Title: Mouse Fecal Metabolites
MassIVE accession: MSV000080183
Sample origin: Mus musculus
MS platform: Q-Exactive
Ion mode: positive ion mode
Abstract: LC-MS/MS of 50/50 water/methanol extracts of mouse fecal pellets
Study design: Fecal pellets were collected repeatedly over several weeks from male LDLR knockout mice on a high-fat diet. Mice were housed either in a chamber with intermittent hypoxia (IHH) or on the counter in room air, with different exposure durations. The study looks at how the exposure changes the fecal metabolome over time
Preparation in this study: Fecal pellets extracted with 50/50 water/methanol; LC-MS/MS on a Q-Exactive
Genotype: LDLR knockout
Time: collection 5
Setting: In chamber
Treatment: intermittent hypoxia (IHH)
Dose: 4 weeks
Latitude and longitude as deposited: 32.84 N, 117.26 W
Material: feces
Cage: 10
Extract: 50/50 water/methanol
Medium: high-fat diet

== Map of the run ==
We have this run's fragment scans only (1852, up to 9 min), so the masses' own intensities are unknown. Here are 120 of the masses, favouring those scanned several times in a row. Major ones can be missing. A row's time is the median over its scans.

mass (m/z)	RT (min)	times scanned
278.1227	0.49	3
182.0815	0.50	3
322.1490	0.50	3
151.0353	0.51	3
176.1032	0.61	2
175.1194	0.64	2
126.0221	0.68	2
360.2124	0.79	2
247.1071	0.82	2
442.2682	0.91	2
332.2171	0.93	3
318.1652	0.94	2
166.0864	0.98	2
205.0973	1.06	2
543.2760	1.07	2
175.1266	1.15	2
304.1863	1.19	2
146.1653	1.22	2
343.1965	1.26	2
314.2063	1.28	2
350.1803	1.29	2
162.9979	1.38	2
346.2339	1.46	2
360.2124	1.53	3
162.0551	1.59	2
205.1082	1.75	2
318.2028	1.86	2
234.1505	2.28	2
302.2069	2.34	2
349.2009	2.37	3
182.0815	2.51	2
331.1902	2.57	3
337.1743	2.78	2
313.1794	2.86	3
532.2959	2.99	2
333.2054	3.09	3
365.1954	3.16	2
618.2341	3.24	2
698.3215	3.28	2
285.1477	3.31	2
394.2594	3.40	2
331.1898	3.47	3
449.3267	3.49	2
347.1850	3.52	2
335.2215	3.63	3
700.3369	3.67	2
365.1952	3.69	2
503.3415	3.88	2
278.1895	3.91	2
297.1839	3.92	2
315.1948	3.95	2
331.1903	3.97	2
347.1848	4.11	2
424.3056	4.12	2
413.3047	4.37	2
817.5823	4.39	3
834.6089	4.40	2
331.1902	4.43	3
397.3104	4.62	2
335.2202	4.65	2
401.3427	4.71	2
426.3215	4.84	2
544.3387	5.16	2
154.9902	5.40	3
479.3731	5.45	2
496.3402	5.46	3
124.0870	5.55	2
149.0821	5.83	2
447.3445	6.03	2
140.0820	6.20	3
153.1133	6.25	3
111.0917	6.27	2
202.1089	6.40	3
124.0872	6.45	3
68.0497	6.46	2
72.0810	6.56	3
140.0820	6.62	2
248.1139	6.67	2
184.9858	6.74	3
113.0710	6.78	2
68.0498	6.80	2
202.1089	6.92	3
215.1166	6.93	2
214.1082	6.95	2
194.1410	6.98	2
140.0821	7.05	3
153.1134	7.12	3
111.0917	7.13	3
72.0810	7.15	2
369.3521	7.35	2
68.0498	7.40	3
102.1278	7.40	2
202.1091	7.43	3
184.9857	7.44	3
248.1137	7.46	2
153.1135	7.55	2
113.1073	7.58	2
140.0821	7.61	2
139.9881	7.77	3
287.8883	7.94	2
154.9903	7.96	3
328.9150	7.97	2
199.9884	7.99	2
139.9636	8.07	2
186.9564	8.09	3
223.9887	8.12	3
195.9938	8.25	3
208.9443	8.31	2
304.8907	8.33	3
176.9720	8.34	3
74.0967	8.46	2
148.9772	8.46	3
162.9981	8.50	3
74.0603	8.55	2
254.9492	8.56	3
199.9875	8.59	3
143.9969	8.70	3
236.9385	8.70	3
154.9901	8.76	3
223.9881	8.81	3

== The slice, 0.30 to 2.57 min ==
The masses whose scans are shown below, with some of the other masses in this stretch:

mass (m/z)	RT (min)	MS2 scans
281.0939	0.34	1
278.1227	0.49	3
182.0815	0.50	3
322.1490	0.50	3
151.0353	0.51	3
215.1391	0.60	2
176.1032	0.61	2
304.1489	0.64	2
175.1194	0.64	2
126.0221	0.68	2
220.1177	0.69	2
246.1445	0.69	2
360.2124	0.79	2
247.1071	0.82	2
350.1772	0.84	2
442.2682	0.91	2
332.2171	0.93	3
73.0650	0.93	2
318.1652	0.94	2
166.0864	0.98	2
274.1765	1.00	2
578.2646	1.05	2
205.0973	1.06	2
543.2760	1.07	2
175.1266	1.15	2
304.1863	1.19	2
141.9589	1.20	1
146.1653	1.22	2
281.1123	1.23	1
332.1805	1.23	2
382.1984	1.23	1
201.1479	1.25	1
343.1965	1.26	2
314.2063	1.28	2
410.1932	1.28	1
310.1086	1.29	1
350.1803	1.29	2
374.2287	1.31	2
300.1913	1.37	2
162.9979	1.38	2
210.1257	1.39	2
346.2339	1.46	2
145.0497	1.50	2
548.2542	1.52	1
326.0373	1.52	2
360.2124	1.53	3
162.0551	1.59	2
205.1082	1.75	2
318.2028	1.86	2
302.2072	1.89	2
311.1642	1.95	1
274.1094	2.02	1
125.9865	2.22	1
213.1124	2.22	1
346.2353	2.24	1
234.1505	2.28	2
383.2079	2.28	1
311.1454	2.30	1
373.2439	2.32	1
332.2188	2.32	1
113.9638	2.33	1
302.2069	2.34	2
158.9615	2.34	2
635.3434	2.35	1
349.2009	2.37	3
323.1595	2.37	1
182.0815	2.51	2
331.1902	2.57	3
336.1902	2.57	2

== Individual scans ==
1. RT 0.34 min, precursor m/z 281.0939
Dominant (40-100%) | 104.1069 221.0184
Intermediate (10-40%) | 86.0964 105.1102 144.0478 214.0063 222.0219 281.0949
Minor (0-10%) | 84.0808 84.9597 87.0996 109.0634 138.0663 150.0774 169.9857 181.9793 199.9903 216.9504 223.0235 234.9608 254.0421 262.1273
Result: Tentatively Glycero-3-phosphocholine, C[N+](C)(C)CCOP(=O)([O-])OCC(O)CO (C8H20NO6P, [M+Na]+). What was isolated is the M+1 isotope of that ion.

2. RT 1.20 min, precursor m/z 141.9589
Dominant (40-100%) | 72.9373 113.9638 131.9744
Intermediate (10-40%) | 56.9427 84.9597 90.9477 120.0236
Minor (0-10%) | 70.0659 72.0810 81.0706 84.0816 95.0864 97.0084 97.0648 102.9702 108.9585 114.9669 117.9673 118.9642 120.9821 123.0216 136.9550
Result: Likely inorganic or metal-containing ion.

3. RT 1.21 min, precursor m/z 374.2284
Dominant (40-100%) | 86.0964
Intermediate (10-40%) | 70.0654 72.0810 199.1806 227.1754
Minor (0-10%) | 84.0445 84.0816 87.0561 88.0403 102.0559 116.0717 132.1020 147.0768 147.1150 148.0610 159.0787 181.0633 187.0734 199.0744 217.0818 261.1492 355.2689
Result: Likely formula C17H31N3O6 ([M+H]+, ion C17H32N3O6+).
Possible structures for C17H31N3O6 [M+H]+ (probability):
Leu-Leu-Glu, CC(C)CC(N)C(=O)NC(CC(C)C)C(=O)NC(CCC(=O)O)C(=O)O 0.11
Ile-Leu-Glu, CCC(C)C(N)C(=O)NC(CC(C)C)C(=O)NC(CCC(=O)O)C(=O)O 0.06
Ile-Ile-Glu, CCC(C)C(N)C(=O)NC(C(=O)NC(CCC(=O)O)C(=O)O)C(C)CC 0.04
none of these 0.79
Annotated peaks:
261.1492: C16H21O3+
227.1754: C12H23N2O2+ (C5H9NO4 lost)
217.0818: C8H13N2O5+ (C9H19NO lost)
199.1806: C11H23N2O+ (C6H9NO5 lost)
148.0610: C5H10NO4+
147.0768: C5H11N2O3+
132.1020: C6H14NO2+
102.0559: C4H8NO2+
88.0403: C3H6NO2+
87.0561: C3H7N2O+
86.0964: C5H12N+
84.0816: C5H10N+
84.0445: C4H6NO+
72.0810: C4H10N+
70.0654: C4H8N+

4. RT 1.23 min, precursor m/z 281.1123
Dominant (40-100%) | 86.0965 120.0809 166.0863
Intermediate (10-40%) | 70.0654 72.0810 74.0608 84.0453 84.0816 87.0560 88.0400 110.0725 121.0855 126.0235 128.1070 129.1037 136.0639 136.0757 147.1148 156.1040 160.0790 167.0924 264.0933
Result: [M+H]+ of C13H16N2O5; a weak lead is Asp-Phe, NC(CC(=O)O)C(=O)NC(Cc1ccccc1)C(=O)O or something close to it. Class: Carboxylic acids and derivatives.
Annotated peaks:
166.0863: C9H12NO2+ (C4H5NO3 lost)
136.0757: C8H10NO+ (C5H7NO4 lost)
136.0639: C7H8N2O+•
128.1070: C7H14NO+ (C6H3NO4 lost)
120.0809: C8H10N+ (C5H7NO5 lost)
88.0400: C3H6NO2+ (C10H11NO3 lost)
87.0560: C3H7N2O+ (C10H10O4 lost)
86.0965: C5H12N+ (C8H5NO5 lost)
84.0816: C5H10N+ (C8H7NO5 lost)
84.0453: C4H6NO+ (C9H11NO4 lost)
74.0608: C3H8NO+
72.0810: C4H10N+
70.0654: C4H8N+

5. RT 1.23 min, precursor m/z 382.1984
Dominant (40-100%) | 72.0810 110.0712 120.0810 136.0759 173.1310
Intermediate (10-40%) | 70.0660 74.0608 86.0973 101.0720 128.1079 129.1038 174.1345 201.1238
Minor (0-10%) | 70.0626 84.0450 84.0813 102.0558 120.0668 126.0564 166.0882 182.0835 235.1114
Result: Composition C18H28N3O6+; not identified further. A better scan would help confirm this.
Annotated peaks:
235.1114: C17H15O+
201.1238: C9H17N2O3+ (C9H11NO3 lost)
136.0759: C8H10NO+
128.1079: C7H14NO+
120.0810: C8H10N+
110.0712: C5H8N3+
102.0558: C4H8NO2+
101.0720: C4H9N2O+
86.0973: C5H12N+
84.0813: C5H10N+
84.0450: C4H6NO+
74.0608: C3H8NO+
72.0810: C4H10N+
70.0660: C4H8N+

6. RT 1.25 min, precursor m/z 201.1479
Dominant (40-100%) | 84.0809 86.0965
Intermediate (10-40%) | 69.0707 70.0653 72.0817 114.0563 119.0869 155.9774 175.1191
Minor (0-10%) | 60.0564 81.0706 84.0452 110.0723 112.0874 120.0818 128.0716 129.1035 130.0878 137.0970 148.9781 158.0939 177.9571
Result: Low-mass fragments fit 69.0707 C5H9+.

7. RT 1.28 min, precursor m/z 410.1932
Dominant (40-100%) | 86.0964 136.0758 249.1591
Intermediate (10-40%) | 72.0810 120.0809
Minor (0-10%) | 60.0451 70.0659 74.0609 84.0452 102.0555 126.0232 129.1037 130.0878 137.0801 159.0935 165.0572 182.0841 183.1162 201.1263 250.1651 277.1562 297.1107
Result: Likely formula C19H27N3O7 ([M+H]+, ion C19H28N3O7+). Class: Polypeptides.
Possible structures for C19H27N3O7 [M+H]+ (probability):
Leu-Tyr-Asp, CC(C)CC(N)C(=O)NC(Cc1ccc(O)cc1)C(=O)NC(CC(=O)O)C(=O)O 0.25
Ile-Tyr-Asp, CCC(C)C(N)C(=O)NC(Cc1ccc(O)cc1)C(=O)NC(CC(=O)O)C(=O)O 0.06
none of these 0.69
Annotated peaks:
277.1562: C15H21N2O3+ (C4H7NO4 lost)
249.1591: C14H21N2O2+ (C5H7NO5 lost)
136.0758: C8H10NO+
120.0809: C8H10N+
86.0964: C5H12N+
84.0452: C4H6NO+
72.0810: C4H10N+
70.0659: C4H8N+
60.0451: C2H6NO+

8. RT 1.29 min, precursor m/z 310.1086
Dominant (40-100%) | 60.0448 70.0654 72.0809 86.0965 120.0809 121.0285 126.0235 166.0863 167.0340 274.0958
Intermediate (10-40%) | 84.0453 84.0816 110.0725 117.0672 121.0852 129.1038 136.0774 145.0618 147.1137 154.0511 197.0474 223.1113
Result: Low-mass fragments fit 120.0809 C8H10N+, 86.0965 C5H12N+, 84.0816 C5H10N+, 84.0453 C4H6NO+, 72.0809 C4H10N+, 70.0654 C4H8N+, 60.0448 C2H6NO+.

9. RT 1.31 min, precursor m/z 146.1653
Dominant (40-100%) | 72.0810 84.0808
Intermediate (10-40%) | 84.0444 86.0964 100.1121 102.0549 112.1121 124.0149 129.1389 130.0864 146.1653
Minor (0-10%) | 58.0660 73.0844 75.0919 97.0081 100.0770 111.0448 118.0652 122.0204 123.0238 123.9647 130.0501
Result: Likely spermidine, NCCCCNCCCN (C7H19N3, [M+H]+). Class: Organonitrogen compounds. A better scan would help confirm this.
Possible structures for C7H19N3 [M+H]+ (probability):
spermidine, NCCCCNCCCN 0.80
none of these 0.20
Annotated peaks:
146.1653: precursor
129.1389: C7H17N2+ (NH3 lost)
100.1121: C6H14N+ (CH6N2 lost)
86.0964: C5H12N+ (C2H8N2 lost)
75.0919: C3H11N2+ (C4H9N lost)
72.0810: C4H10N+ from *CCCCN
58.0660: C3H8N+ (C4H12N2 lost)

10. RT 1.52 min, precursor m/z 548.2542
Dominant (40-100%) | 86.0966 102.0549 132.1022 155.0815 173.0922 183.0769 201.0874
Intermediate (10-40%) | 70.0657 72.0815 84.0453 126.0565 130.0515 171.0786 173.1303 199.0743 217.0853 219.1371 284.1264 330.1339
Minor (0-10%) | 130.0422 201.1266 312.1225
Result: Likely formula C22H37N5O11 ([M+H]+, ion C22H38N5O11+).
Annotated peaks:
219.1371: C14H19O2+
217.0853: C13H13O3+
201.1266: C14H17O+
201.0874: C8H13N2O4+
183.0769: C8H11N2O3+
173.0922: C7H13N2O3+
171.0786: C10H9N3+•
155.0815: C7H11N2O2+
132.1022: C6H14NO2+
130.0515: C8H6N2+•
102.0549: C4H8NO2+
86.0966: C5H12N+
84.0453: C4H6NO+
72.0815: C4H10N+
70.0657: C4H8N+

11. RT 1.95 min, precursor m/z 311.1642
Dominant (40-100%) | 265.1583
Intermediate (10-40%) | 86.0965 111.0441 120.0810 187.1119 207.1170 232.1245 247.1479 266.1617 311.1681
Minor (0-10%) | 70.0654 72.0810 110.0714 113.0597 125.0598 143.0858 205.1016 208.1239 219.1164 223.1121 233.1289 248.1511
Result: Formula only (level 4): ion C20H23O3+; adduct uncertain.
Annotated peaks:
265.1583: C19H21O+ (CH2O2 lost)
247.1479: C19H19+ (CH2O2 + H2O lost)
232.1245: C18H16+•
223.1121: C16H15O+ (C4H8O2 lost)
219.1164: C17H15+ (C3H8O3 lost)
207.1170: C16H15+ (C4H8O3 lost)
205.1016: C16H13+ (C4H10O3 lost)
187.1119: C13H15O+ (C7H8O2 lost)
143.0858: C11H11+ (C9H12O3 lost)
125.0598: C7H9O2+ (C13H14O lost)
113.0597: C6H9O2+ (C14H14O lost)
111.0441: C6H7O2+

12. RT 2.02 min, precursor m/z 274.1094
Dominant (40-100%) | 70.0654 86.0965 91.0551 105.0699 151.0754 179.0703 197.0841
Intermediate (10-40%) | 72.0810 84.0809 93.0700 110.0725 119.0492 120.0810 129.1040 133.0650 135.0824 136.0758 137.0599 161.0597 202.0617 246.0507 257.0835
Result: Ranked ion formulas (unconfirmed): C12H20NO4S+ 0.23. Neutral losses: NH3 to 257.0835. Low-mass fragments fit 120.0810 C8H10N+, 105.0699 C8H9+, 93.0700 C7H9+, 91.0551 C7H7+, 86.0965 C5H12N+, 84.0809 C5H10N+, 72.0810 C4H10N+, 70.0654 C4H8N+.

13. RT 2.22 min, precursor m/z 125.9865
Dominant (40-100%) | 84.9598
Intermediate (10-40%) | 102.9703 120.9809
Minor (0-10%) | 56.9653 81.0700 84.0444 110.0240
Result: Reads as calcium adduct ion (CaC3H4NO2+).

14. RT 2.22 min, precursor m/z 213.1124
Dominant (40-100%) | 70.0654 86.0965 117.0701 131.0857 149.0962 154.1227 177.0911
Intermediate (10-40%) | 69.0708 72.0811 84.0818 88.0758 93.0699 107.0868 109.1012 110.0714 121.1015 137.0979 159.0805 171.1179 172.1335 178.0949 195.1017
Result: Neutral losses: H2O to 195.1017, 2 H2O to 177.0911, 3 H2O to 159.0805, CH2O2 + H2O to 149.0962. Low-mass fragments fit 121.1015 C9H13+, 109.1012 C8H13+, 93.0699 C7H9+, 88.0758 C4H10NO+, 84.0818 C5H10N+, 72.0811 C4H10N+, 70.0654 C4H8N+, 69.0708 C5H9+.

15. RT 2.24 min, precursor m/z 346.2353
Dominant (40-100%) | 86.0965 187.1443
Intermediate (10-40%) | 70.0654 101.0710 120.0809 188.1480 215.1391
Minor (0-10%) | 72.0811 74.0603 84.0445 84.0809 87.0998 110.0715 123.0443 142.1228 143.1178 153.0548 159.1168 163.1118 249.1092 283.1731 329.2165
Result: Likely formula C16H31N3O5 ([M+H]+, ion C16H32N3O5+).
Possible structures for C16H31N3O5 [M+H]+ (probability):
Thr-Ile-Ile, CCC(C)C(NC(=O)C(NC(=O)C(N)C(C)O)C(C)CC)C(=O)O 0.13
Thr-Ile-Leu, CCC(C)C(NC(=O)C(N)C(C)O)C(=O)NC(CC(C)C)C(=O)O 0.07
Thr-Leu-Ile, CCC(C)C(NC(=O)C(CC(C)C)NC(=O)C(N)C(C)O)C(=O)O 0.05
none of these 0.75
Annotated peaks:
215.1391: C10H19N2O3+ (C6H13NO2 lost)
187.1443: C9H19N2O2+ (C7H13NO3 lost)
159.1168: C12H15+
143.1178: C7H15N2O+
142.1228: C8H16NO+
123.0443: C7H7O2+
120.0809: C8H10N+
110.0715: C5H8N3+
101.0710: C4H9N2O+
86.0965: C5H12N+
84.0809: C5H10N+
84.0445: C4H6NO+
74.0603: C3H8NO+
72.0811: C4H10N+
70.0654: C4H8N+

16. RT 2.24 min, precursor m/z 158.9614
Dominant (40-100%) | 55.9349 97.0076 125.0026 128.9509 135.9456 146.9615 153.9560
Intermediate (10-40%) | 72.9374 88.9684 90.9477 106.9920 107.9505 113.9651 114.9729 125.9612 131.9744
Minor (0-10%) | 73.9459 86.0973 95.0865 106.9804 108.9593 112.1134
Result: Likely salt cluster ion.

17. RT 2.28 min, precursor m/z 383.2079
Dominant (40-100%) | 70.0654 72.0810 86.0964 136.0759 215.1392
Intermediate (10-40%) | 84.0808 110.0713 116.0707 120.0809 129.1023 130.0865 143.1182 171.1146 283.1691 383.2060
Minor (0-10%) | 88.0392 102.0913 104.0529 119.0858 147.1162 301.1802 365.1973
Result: Ion formula probably C21H27N4O3+. This ion alone may not settle the call.
Annotated peaks:
383.2060: precursor
365.1973: C21H25N4O2+ (H2O lost)
301.1802: C19H25O3+ (C2H2N4 lost)
283.1691: C19H23O2+ (C2H4N4O lost)
215.1392: C10H19N2O3+ (C11H8N2 lost)
147.1162: C11H15+
143.1182: C7H15N2O+
136.0759: C8H10NO+
130.0865: C6H12NO2+
129.1023: C6H13N2O+
120.0809: C8H10N+
119.0858: C9H11+
116.0707: C5H10NO2+
110.0713: C5H8N3+
102.0913: C5H12NO+
88.0392: C3H6NO2+
86.0964: C5H12N+
84.0808: C5H10N+
72.0810: C4H10N+
70.0654: C4H8N+

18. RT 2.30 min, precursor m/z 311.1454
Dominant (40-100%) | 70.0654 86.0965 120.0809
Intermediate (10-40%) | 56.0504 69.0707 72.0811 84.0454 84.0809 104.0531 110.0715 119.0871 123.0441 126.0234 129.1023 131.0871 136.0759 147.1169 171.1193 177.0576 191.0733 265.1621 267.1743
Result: Low-mass fragments fit 147.1169 C11H15+, 86.0965 C5H12N+, 84.0809 C5H10N+, 84.0454 C4H6NO+, 72.0811 C4H10N+, 70.0654 C4H8N+, 69.0707 C5H9+, 56.0504 C3H6N+.

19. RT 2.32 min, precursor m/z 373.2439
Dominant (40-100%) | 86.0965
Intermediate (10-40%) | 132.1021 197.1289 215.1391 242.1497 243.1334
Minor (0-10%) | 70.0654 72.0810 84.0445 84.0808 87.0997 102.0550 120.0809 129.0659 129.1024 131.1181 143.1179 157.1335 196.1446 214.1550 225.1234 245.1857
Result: [M+H]+ of C17H32N4O5; a weak lead is Gln-Leu-Ile, CCC(C)C(NC(=O)C(CC(C)C)NC(=O)C(N)CCC(N)=O)C(=O)O or something close to it.
Annotated peaks:
243.1334: C11H19N2O4+ (C6H14N2O lost)
242.1497: C11H20N3O3+ (C6H13NO2 lost)
225.1234: C11H17N2O3+ (C6H16N2O2 lost)
215.1391: C10H19N2O3+ (C7H14N2O2 lost)
197.1289: C10H17N2O2+ (C7H16N2O3 lost)
196.1446: C10H18N3O+ (C7H15NO4 lost)
132.1021: C6H14NO2+
131.1181: C6H15N2O+
102.0550: C4H8NO2+
86.0965: C5H12N+
84.0445: C4H6NO+
72.0810: C4H10N+
70.0654: C4H8N+

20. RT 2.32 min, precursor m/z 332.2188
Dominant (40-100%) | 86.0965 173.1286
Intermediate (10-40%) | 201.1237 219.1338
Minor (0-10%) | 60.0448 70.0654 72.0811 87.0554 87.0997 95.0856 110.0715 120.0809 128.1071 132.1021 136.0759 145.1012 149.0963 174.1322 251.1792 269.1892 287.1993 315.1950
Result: Likely formula C15H29N3O5 ([M+H]+, ion C15H30N3O5+).
Possible structures for C15H29N3O5 [M+H]+ (probability):
Ile-Ser-Ile, CCC(C)C(N)C(=O)NC(CO)C(=O)NC(C(=O)O)C(C)CC 0.11
Leu-Ser-Leu, CC(C)CC(N)C(=O)NC(CO)C(=O)NC(CC(C)C)C(=O)O 0.06
Ile-Ser-Leu, CCC(C)C(N)C(=O)NC(CO)C(=O)NC(CC(C)C)C(=O)O 0.04
Leu-Ser-Ile, CCC(C)C(NC(=O)C(CO)NC(=O)C(N)CC(C)C)C(=O)O 0.04
none of these 0.75
Annotated peaks:
219.1338: C9H19N2O4+ (C6H11NO lost)
201.1237: C9H17N2O3+ (C6H13NO2 lost)
173.1286: C8H17N2O2+ (C7H13NO3 lost)
136.0759: C8H10NO+
132.1021: C6H14NO2+
128.1071: C7H14NO+
120.0809: C8H10N+
110.0715: C5H8N3+
87.0554: C3H7N2O+
86.0965: C5H12N+
72.0811: C4H10N+
70.0654: C4H8N+
60.0448: C2H6NO+

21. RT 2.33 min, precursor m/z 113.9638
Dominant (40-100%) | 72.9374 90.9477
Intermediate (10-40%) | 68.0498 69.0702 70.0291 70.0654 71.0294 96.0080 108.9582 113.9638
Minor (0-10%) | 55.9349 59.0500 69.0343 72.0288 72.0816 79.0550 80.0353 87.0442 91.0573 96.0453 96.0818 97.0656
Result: Reads as iron adduct ion (FeC2H4NO+).

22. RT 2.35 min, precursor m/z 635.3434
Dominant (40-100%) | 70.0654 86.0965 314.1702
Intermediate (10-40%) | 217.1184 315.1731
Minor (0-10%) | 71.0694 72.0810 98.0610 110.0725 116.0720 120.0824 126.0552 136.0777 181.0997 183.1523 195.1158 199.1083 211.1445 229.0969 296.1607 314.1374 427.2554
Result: Likely formula C30H46N6O9 ([M+H]+, ion C30H47N6O9+).
Possible structures for C30H46N6O9 [M+H]+ (probability):
CC(C)CC(NC(=O)C1CCCN1C(=O)C1CCC(=O)N1)C(=O)N1CCCC1C(=O)N1CCCC1C(=O)NC(C(=O)O)C(C)O (in silico) 0.12
none of these 0.88
Annotated peaks:
427.2554: C20H35N4O6+
314.1702: C14H24N3O5+
296.1607: C14H22N3O4+
211.1445: C11H19N2O2+
199.1083: C9H15N2O3+
126.0552: C6H8NO2+
86.0965: C5H12N+
72.0810: C4H10N+
70.0654: C4H8N+

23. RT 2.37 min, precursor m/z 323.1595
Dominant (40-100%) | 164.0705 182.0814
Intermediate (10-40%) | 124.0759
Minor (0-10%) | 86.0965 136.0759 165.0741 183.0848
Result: Ion formula probably C16H23N2O5+.
Annotated peaks:
182.0814: C9H12NO3+ (C7H11NO2 lost)
164.0705: C9H10NO2+ (C7H13NO3 lost)
136.0759: C8H10NO+ (C8H13NO4 lost)
124.0759: C7H10NO+ (C9H13NO4 lost)
86.0965: C5H12N+

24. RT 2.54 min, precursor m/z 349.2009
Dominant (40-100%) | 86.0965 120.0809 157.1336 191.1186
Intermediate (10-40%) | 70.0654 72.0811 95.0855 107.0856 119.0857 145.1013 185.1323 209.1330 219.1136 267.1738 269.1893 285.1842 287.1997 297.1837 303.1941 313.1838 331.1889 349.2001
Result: Neutral losses: H2O to 331.1889, CH2O2 to 303.1941, CH2O2 + H2O to 285.1842. Low-mass fragments fit 145.1013 C11H13+, 120.0809 C8H10N+, 119.0857 C9H11+, 107.0856 C8H11+, 95.0855 C7H11+, 86.0965 C5H12N+, 72.0811 C4H10N+, 70.0654 C4H8N+.

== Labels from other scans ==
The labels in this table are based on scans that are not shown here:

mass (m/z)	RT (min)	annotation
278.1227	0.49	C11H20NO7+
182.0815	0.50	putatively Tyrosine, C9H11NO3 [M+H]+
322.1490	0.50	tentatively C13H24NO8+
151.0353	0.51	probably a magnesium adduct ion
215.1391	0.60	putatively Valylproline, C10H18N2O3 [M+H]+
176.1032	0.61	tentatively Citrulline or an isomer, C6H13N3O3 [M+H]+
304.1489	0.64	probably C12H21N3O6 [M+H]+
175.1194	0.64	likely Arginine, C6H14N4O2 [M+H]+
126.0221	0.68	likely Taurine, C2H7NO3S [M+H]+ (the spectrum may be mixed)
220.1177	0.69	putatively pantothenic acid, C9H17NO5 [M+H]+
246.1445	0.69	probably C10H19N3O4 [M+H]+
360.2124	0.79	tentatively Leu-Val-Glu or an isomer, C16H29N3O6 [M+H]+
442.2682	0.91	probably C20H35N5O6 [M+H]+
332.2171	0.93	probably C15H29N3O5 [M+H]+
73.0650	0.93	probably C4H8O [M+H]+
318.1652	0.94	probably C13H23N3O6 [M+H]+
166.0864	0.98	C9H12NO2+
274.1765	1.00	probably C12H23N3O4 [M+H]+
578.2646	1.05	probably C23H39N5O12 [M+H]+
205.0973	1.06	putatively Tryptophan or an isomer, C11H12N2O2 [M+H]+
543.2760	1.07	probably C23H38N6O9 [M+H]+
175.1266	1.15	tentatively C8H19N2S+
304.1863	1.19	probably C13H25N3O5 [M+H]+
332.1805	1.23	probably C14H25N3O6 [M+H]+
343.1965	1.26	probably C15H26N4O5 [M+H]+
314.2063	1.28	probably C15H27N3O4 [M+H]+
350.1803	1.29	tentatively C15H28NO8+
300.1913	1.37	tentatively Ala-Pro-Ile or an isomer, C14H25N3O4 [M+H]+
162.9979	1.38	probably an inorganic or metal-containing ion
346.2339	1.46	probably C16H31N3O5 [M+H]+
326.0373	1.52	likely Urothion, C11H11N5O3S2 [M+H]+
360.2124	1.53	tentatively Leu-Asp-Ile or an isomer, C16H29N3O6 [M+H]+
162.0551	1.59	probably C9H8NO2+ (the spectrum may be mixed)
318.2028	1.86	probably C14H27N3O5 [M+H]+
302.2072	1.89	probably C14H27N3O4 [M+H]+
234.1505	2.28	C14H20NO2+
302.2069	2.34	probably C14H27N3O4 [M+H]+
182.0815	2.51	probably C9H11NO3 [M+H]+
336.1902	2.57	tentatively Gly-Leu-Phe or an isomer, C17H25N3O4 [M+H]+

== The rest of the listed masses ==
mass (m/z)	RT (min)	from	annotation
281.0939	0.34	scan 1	perhaps an isotope peak of C8H20NNaO6P+
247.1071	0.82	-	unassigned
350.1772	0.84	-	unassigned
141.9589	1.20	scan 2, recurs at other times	probably an inorganic or metal-containing ion (perhaps background, or a peak's tail)
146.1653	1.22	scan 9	likely spermidine, C7H19N3 [M+H]+
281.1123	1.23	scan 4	tentatively Asp-Phe or an isomer, C13H16N2O5 [M+H]+
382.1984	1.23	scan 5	probably C18H28N3O6+
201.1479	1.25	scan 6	unassigned
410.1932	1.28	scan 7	probably C19H27N3O7 [M+H]+
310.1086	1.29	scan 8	unassigned
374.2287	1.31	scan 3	probably C17H31N3O6 [M+H]+
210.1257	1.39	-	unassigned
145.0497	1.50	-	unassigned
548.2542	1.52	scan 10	probably C22H37N5O11 [M+H]+
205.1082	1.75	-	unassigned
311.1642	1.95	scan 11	C20H23O3+
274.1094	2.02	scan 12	unassigned
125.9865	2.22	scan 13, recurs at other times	probably a calcium adduct ion (perhaps background, or a peak's tail)
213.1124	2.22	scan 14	unassigned
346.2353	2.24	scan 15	probably C16H31N3O5 [M+H]+
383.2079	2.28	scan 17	tentatively C21H27N4O3+
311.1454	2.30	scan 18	unassigned
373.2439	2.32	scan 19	tentatively Gln-Leu-Ile or an isomer, C17H32N4O5 [M+H]+
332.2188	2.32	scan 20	probably C15H29N3O5 [M+H]+
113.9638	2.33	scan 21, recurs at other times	probably an iron adduct ion (perhaps background, or a peak's tail)
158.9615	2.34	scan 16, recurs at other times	probably a salt cluster ion (perhaps background, or a peak's tail)
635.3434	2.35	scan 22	probably C30H46N6O9 [M+H]+
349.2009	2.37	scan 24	unassigned
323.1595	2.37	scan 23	tentatively C16H23N2O5+
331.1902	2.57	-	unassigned